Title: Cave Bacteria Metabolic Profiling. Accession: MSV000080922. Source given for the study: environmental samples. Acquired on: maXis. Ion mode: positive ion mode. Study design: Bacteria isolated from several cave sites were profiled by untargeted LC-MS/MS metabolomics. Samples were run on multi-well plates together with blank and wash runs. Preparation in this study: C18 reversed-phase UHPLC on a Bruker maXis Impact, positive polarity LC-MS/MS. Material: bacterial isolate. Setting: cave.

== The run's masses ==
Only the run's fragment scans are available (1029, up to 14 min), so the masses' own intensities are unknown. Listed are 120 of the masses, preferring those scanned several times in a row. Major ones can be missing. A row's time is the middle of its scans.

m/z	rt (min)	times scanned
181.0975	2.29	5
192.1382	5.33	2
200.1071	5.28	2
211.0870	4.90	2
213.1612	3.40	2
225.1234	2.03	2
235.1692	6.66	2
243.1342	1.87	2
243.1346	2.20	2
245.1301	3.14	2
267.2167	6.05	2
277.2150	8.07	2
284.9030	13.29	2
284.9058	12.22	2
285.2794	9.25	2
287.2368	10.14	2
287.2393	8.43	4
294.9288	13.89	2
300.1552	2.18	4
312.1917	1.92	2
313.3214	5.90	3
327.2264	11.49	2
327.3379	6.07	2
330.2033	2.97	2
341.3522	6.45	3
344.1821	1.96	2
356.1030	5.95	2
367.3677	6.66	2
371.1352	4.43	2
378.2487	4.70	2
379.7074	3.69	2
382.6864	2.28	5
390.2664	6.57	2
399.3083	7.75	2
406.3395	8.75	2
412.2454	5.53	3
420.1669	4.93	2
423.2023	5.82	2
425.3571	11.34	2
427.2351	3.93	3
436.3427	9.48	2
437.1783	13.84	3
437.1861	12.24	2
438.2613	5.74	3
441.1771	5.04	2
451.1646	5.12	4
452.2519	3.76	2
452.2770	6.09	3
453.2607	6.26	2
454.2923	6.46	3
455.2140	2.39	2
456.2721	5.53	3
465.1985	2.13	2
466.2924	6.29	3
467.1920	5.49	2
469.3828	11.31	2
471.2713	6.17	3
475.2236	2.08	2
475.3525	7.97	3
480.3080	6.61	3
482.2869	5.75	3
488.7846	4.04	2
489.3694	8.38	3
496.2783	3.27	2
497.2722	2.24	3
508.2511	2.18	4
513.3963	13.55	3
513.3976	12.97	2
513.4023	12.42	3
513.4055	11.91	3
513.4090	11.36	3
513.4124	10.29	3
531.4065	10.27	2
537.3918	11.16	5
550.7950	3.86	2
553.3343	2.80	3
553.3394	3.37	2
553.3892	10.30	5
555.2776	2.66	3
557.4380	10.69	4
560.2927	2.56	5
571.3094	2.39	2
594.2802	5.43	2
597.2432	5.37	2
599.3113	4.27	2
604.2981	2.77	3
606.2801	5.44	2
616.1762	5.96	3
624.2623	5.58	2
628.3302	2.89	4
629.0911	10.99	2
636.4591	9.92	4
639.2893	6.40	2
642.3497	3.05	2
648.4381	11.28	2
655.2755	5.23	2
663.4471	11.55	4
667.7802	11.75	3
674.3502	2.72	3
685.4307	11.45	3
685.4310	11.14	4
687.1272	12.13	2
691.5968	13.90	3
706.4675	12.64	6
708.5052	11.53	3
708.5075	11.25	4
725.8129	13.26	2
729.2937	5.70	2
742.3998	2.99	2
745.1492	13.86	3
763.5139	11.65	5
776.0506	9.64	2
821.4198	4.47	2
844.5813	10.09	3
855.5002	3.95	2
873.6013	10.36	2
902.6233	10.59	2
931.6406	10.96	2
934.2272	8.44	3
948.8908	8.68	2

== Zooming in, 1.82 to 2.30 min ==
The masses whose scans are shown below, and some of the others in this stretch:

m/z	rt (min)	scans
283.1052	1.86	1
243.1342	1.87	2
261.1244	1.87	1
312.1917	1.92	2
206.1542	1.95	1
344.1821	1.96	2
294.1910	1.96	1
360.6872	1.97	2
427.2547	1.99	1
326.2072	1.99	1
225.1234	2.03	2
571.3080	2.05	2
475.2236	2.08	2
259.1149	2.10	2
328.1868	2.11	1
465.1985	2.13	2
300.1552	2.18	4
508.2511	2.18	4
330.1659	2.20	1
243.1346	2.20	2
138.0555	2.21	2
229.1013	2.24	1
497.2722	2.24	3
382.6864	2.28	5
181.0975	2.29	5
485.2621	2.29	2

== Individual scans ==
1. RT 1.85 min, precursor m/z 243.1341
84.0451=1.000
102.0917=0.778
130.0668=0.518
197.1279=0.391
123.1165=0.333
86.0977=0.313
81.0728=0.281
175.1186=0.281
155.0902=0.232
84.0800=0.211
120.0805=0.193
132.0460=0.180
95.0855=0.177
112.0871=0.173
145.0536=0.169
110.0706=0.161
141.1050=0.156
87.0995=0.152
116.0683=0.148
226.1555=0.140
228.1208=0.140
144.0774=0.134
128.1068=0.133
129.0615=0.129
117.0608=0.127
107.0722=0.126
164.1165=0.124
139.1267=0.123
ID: Tentative composition C11H19N2O4+. Confidence 0.59.

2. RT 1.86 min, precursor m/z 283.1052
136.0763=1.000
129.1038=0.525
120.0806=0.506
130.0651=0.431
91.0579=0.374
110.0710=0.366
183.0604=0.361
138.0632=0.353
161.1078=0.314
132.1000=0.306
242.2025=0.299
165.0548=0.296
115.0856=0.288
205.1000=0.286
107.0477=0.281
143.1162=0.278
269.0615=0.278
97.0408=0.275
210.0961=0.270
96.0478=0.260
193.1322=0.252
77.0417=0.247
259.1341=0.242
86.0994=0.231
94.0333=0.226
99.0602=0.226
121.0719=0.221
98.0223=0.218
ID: Composition C14H16N2NaO3+; not identified further. This ion alone may not settle the call.

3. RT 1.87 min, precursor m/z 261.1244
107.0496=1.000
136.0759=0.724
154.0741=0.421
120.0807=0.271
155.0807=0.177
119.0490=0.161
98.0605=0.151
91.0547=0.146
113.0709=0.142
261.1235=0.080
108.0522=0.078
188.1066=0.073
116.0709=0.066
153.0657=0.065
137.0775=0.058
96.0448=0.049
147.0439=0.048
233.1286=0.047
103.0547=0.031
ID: C14H16N2O3, seen as [M+H]+. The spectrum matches cyclo(tyrosyl-prolyl), O=C1NC(Cc2ccc(O)cc2)C(=O)N2CCCC12 (MSI level 2).

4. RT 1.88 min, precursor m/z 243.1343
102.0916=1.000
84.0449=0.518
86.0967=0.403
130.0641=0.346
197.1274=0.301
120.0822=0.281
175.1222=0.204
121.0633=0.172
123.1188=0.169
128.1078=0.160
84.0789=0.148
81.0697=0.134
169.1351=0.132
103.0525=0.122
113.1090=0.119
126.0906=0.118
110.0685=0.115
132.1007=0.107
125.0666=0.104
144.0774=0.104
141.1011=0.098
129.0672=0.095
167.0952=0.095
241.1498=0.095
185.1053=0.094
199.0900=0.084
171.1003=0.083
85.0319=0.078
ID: Fragment formulas: 102.0916 C5H12NO+, 84.0449 C4H6NO+. Likely formula C11H18N2O4 ([M+H]+, ion C11H19N2O4+). Confidence 0.74. Likely class: Carboxylic acids and derivatives.
Chance of each structure for C11H18N2O4 [M+H]+:
14% Pyroglutamylleucine, CC(C)CC(NC(=O)C1CCC(=O)N1)C(=O)O
3% 2-[(5-oxopyrrolidine-2-carbonyl)amino]hexanoic acid, CCCCC(NC(=O)C1CCC(=O)N1)C(=O)O
3% CC(C)CC1NC(=O)CNC(=O)C(C)OC1=O (in silico)
80% none of these

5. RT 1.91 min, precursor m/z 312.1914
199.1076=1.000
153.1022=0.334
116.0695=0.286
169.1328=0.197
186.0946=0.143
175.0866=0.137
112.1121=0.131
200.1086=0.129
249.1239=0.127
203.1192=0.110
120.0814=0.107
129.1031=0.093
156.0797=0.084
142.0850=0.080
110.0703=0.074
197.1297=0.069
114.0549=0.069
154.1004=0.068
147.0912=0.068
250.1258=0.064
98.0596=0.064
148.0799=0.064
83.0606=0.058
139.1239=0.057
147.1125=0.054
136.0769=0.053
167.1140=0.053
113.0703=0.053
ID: Tentative composition C15H26N3O4+. The call may need more than this one scan. Confidence 0.61.

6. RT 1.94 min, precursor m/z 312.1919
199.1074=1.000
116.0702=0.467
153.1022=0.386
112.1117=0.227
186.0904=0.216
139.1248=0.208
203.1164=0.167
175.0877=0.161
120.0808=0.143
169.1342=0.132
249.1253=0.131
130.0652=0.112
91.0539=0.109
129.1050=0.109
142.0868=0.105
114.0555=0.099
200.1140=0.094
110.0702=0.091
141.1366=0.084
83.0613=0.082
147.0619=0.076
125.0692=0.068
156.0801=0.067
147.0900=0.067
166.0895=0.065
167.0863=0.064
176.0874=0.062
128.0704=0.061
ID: Tentatively Val-pro-pro, CC(C)C(N)C(=O)N1CCCC1C(=O)N1CCCC1C(=O)O or a related isomer (C15H25N3O4, [M+H]+). This scan alone may not settle the call. Confidence 0.50.

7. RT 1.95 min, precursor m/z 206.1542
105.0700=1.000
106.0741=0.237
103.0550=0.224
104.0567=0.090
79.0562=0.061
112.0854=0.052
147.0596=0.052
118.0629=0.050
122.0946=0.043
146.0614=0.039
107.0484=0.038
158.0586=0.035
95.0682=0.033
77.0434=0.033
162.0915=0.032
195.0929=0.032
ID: Composition C13H20NO+; not identified further. This scan alone may not settle the call. Confidence 0.98.

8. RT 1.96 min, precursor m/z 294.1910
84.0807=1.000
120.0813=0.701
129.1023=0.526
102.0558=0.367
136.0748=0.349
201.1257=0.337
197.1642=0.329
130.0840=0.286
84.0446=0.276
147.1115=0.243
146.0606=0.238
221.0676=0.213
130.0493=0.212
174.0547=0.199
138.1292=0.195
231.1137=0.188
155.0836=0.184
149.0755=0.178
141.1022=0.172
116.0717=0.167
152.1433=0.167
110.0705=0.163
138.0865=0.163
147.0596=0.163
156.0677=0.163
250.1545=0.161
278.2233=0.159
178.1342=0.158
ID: By mass alone: 147.1115 C6H15N2O2+, 138.1292 C9H16N+, 116.0717 C5H10NO2+, 102.0558 C4H8NO2+, 84.0807 C5H10N+. Commonly read as 84.0807 (lysine or pipecolate immonium), though other structures fit.

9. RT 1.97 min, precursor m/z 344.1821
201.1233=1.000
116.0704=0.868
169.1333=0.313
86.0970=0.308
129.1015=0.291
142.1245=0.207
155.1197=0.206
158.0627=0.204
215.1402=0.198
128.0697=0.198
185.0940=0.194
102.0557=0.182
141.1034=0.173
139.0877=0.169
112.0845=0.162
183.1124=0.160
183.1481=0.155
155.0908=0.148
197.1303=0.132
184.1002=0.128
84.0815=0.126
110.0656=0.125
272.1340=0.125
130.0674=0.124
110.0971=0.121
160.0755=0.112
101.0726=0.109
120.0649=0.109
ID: Tentative composition C15H26N3O6+. Confidence 0.59.
Chance of each structure for C15H25N3O6 [M+H]+:
19% Asp-Ile-Pro, CCC(C)C(NC(=O)C(N)CC(=O)O)C(=O)N1CCCC1C(=O)O
11% Asp-Leu-Pro, CC(C)CC(NC(=O)C(N)CC(=O)O)C(=O)N1CCCC1C(=O)O
4% Glu-Val-Pro, CC(C)C(NC(=O)C(N)CCC(=O)O)C(=O)N1CCCC1C(=O)O
4% Leu-Asp-Pro, CC(C)CC(N)C(=O)NC(CC(=O)O)C(=O)N1CCCC1C(=O)O
62% none of these

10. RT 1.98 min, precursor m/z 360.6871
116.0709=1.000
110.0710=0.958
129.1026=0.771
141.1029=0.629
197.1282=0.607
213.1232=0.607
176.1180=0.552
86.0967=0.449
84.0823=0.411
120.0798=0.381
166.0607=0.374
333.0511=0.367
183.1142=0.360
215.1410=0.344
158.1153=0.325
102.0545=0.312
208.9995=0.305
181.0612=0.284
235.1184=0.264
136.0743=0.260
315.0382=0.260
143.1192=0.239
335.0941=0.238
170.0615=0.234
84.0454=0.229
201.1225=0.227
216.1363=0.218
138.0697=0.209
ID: By mass alone: 116.0709 C5H10NO2+, 102.0545 C4H8NO2+, 86.0967 C5H12N+, 84.0823 C5H10N+, 84.0454 C4H6NO+. Commonly read as 86.0967 (leucine or isoleucine immonium), 84.0823 (lysine or pipecolate immonium), 84.0454 (glutamate or glutamine fragment), though other structures fit.

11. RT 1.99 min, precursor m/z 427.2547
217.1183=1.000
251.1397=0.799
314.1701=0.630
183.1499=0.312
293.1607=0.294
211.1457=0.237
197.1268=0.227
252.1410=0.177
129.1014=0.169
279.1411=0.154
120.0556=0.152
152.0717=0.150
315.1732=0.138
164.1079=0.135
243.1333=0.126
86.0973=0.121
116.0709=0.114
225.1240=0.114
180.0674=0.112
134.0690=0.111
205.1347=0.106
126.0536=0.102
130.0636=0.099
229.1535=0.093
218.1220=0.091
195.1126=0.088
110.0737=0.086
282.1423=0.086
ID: Likely formula C20H34N4O6 ([M+H]+, ion C20H35N4O6+). This scan alone may not settle the call. Confidence 0.90.

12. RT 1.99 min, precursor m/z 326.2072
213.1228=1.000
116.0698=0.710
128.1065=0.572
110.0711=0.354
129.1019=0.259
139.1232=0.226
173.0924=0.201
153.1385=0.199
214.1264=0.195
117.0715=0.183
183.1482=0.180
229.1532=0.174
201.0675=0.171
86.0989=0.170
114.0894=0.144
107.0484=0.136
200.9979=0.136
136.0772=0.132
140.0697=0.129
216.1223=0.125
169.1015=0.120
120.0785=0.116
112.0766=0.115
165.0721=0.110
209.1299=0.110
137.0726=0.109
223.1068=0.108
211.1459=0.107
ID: Likely formula C16H27N3O4 ([M+H]+, ion C16H28N3O4+). This scan alone may not settle the call. Confidence 0.78.
Chance of each structure for C16H27N3O4 [M+H]+:
27% Ile-Pro-Pro, CCC(C)C(N)C(=O)N1CCCC1C(=O)N1CCCC1C(=O)O
25% Leu-Pro-Pro, CC(C)CC(N)C(=O)N1CCCC1C(=O)N1CCCC1C(=O)O
48% none of these

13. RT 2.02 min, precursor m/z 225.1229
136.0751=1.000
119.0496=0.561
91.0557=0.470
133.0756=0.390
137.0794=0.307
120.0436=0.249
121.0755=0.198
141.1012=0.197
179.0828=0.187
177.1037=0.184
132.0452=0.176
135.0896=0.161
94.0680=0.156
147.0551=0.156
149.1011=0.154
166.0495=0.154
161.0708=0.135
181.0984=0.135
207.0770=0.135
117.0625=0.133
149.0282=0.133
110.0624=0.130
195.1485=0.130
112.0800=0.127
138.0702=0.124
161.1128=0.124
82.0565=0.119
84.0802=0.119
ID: Tentative composition C11H17N2O3+. Confidence 0.89.

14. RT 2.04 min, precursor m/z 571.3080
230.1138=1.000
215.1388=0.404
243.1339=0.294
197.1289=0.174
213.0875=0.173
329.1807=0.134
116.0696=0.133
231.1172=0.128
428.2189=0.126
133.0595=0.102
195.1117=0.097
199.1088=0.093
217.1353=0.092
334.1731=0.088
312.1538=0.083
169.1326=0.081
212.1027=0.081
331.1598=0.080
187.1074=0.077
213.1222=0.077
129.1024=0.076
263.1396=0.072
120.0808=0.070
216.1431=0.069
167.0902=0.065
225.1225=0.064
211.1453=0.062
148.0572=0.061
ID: Tentative composition C25H43N6O9+. Confidence 0.57.
Chance of each structure for C25H42N6O9 [M+H]+:
29% CCC(C)C(NC(=O)C(N)CCC(=O)O)C(=O)NC(C(=O)N1CCCC1C(=O)NC(CC(N)=O)C(=O)O)C(C)C
71% none of these

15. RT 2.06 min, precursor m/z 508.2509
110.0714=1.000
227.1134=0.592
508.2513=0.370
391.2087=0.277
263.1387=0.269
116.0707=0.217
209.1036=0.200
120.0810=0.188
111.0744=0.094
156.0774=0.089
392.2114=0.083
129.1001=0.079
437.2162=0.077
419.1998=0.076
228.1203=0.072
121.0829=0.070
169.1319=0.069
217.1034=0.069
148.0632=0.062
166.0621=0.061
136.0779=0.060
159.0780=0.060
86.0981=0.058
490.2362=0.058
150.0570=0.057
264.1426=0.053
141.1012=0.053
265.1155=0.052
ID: Peaks explained: 391.2087 C18H27N6O4+, 263.1387 C14H19N2O3+, 116.0707 C5H10NO2+, 110.0714 C5H8N3+. Likely formula C22H33N7O7 ([M+H]+, ion C22H34N7O7+). Confidence 0.85.

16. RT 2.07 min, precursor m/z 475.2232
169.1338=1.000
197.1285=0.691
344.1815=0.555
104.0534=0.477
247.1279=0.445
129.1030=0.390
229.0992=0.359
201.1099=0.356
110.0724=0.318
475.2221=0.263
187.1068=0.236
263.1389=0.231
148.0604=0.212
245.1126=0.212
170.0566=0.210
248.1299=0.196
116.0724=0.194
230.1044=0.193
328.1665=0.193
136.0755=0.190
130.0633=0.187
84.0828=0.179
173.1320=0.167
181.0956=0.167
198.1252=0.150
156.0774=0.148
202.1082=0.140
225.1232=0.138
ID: By mass alone: 116.0724 C5H10NO2+.

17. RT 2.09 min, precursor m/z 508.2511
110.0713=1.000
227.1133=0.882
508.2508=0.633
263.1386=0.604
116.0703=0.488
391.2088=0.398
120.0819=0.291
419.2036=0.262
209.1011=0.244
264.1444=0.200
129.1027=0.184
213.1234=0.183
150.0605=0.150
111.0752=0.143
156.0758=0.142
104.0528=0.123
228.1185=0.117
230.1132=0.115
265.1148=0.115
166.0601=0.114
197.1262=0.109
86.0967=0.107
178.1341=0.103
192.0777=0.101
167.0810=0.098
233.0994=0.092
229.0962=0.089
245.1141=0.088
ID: Fragments: 419.2036 C19H27N6O5+, 391.2088 C18H27N6O4+, 263.1386 C14H19N2O3+, 120.0819 C8H10N+, 116.0703 C5H10NO2+, 110.0713 C5H8N3+. Composition C22H34N7O7+; not identified further. Confidence 0.93. Likely class: Polypeptides.

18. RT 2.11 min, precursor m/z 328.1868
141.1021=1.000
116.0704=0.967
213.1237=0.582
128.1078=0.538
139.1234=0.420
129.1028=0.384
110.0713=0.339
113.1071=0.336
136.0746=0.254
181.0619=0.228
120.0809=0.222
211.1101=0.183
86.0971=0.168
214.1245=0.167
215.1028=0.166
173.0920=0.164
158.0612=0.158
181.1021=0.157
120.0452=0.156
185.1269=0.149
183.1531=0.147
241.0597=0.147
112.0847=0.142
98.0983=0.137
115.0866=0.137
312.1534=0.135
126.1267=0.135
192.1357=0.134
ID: Tentative formulas, best first: C15H26N3O5+, score 0.31. By mass alone: 116.0704 C5H10NO2+, 115.0866 C5H11N2O+, 113.1071 C6H13N2+, 98.0983 C6H12N+, 86.0971 C5H12N+. Commonly read as 86.0971 (leucine or isoleucine immonium), though other structures fit.

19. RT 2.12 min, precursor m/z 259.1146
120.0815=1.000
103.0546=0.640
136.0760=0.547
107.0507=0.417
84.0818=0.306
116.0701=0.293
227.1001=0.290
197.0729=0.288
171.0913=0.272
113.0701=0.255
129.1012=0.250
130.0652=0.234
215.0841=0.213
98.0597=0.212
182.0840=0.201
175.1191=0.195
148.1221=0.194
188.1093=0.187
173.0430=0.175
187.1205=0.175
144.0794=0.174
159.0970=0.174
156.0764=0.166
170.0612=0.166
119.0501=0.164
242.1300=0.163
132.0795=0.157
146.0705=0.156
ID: By mass alone: 116.0701 C5H10NO2+, 84.0818 C5H10N+. Commonly read as 84.0818 (lysine or pipecolate immonium), though other structures fit.

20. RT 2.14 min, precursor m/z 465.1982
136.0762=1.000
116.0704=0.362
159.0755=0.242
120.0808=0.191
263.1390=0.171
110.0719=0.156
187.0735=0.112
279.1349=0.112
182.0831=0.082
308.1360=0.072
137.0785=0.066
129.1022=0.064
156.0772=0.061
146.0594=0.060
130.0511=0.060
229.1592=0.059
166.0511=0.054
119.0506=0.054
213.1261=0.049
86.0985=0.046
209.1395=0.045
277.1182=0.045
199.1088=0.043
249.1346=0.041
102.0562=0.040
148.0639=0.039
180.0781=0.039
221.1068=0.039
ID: Likely formula C21H28N4O8 ([M+H]+, ion C21H29N4O8+). This scan alone may not settle the call. Confidence 0.90.

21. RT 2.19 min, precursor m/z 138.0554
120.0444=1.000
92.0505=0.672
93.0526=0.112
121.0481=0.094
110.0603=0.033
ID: Composition C7H8NO2+; not identified further. Confidence 1.00.

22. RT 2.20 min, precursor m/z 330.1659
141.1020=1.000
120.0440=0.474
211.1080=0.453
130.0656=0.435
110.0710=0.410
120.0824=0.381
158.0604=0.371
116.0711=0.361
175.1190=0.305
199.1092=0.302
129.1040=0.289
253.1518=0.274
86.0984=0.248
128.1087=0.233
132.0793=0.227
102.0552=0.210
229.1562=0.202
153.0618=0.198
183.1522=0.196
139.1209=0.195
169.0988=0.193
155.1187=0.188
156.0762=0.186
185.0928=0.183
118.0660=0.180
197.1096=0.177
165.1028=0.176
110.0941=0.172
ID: By mass alone: 129.1040 C6H13N2O+, 128.1087 C7H14NO+, 116.0711 C5H10NO2+, 102.0552 C4H8NO2+, 86.0984 C5H12N+. Commonly read as 86.0984 (leucine or isoleucine immonium), though other structures fit.

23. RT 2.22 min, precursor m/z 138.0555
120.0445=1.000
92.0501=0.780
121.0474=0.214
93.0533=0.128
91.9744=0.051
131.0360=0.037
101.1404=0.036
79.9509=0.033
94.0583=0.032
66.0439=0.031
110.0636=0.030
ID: Putatively 2-Aminobenzoic acid (C7H7NO2, [M+H]+): Nc1ccccc1C(=O)O

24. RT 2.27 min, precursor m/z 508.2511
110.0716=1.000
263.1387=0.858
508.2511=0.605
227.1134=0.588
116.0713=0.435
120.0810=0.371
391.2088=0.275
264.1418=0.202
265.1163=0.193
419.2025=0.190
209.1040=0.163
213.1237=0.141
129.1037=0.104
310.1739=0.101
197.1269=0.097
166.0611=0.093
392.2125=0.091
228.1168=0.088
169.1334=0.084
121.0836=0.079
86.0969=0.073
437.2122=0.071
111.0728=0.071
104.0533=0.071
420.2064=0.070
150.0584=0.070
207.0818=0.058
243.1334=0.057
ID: Composition C22H34N7O7+; not identified further. Confidence 0.93. Likely class: Polypeptides.

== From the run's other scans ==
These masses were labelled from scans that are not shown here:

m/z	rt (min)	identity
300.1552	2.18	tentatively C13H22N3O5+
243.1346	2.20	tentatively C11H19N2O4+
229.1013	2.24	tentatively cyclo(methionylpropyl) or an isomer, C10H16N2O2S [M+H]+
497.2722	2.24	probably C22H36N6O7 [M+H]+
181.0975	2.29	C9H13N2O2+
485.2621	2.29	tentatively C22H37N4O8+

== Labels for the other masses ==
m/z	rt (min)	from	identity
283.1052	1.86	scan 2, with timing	probably [M+Na]+ of the molecule that gives 261.1244 (putatively cyclo(tyrosyl-prolyl))
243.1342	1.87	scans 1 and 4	probably C11H18N2O4 [M+H]+
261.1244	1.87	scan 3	putatively cyclo(tyrosyl-prolyl), C14H16N2O3 [M+H]+
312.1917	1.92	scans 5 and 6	tentatively Val-pro-pro or an isomer, C15H25N3O4 [M+H]+
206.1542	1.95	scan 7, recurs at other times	probably C13H20NO+ (perhaps background, or a peak's tail)
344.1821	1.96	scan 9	tentatively C15H26N3O6+
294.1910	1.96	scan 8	no label
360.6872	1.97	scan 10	no label
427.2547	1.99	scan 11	probably C20H34N4O6 [M+H]+
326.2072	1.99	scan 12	probably C16H27N3O4 [M+H]+
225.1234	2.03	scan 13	tentatively C11H17N2O3+
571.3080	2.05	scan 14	tentatively C25H43N6O9+
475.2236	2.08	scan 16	no label
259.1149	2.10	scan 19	no label
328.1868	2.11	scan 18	no label
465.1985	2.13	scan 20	probably C21H28N4O8 [M+H]+
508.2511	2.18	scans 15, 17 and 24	probably C22H33N7O7 [M+H]+
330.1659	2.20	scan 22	no label
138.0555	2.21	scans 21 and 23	putatively 2-Aminobenzoic acid, C7H7NO2 [M+H]+
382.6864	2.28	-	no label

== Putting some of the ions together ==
- At 1.87 min, 2 masses probably come from one molecule, putatively cyclo(tyrosyl-prolyl) (C14H16N2O3): 261.1244 [M+H]+ and 283.1052 [M+Na]+.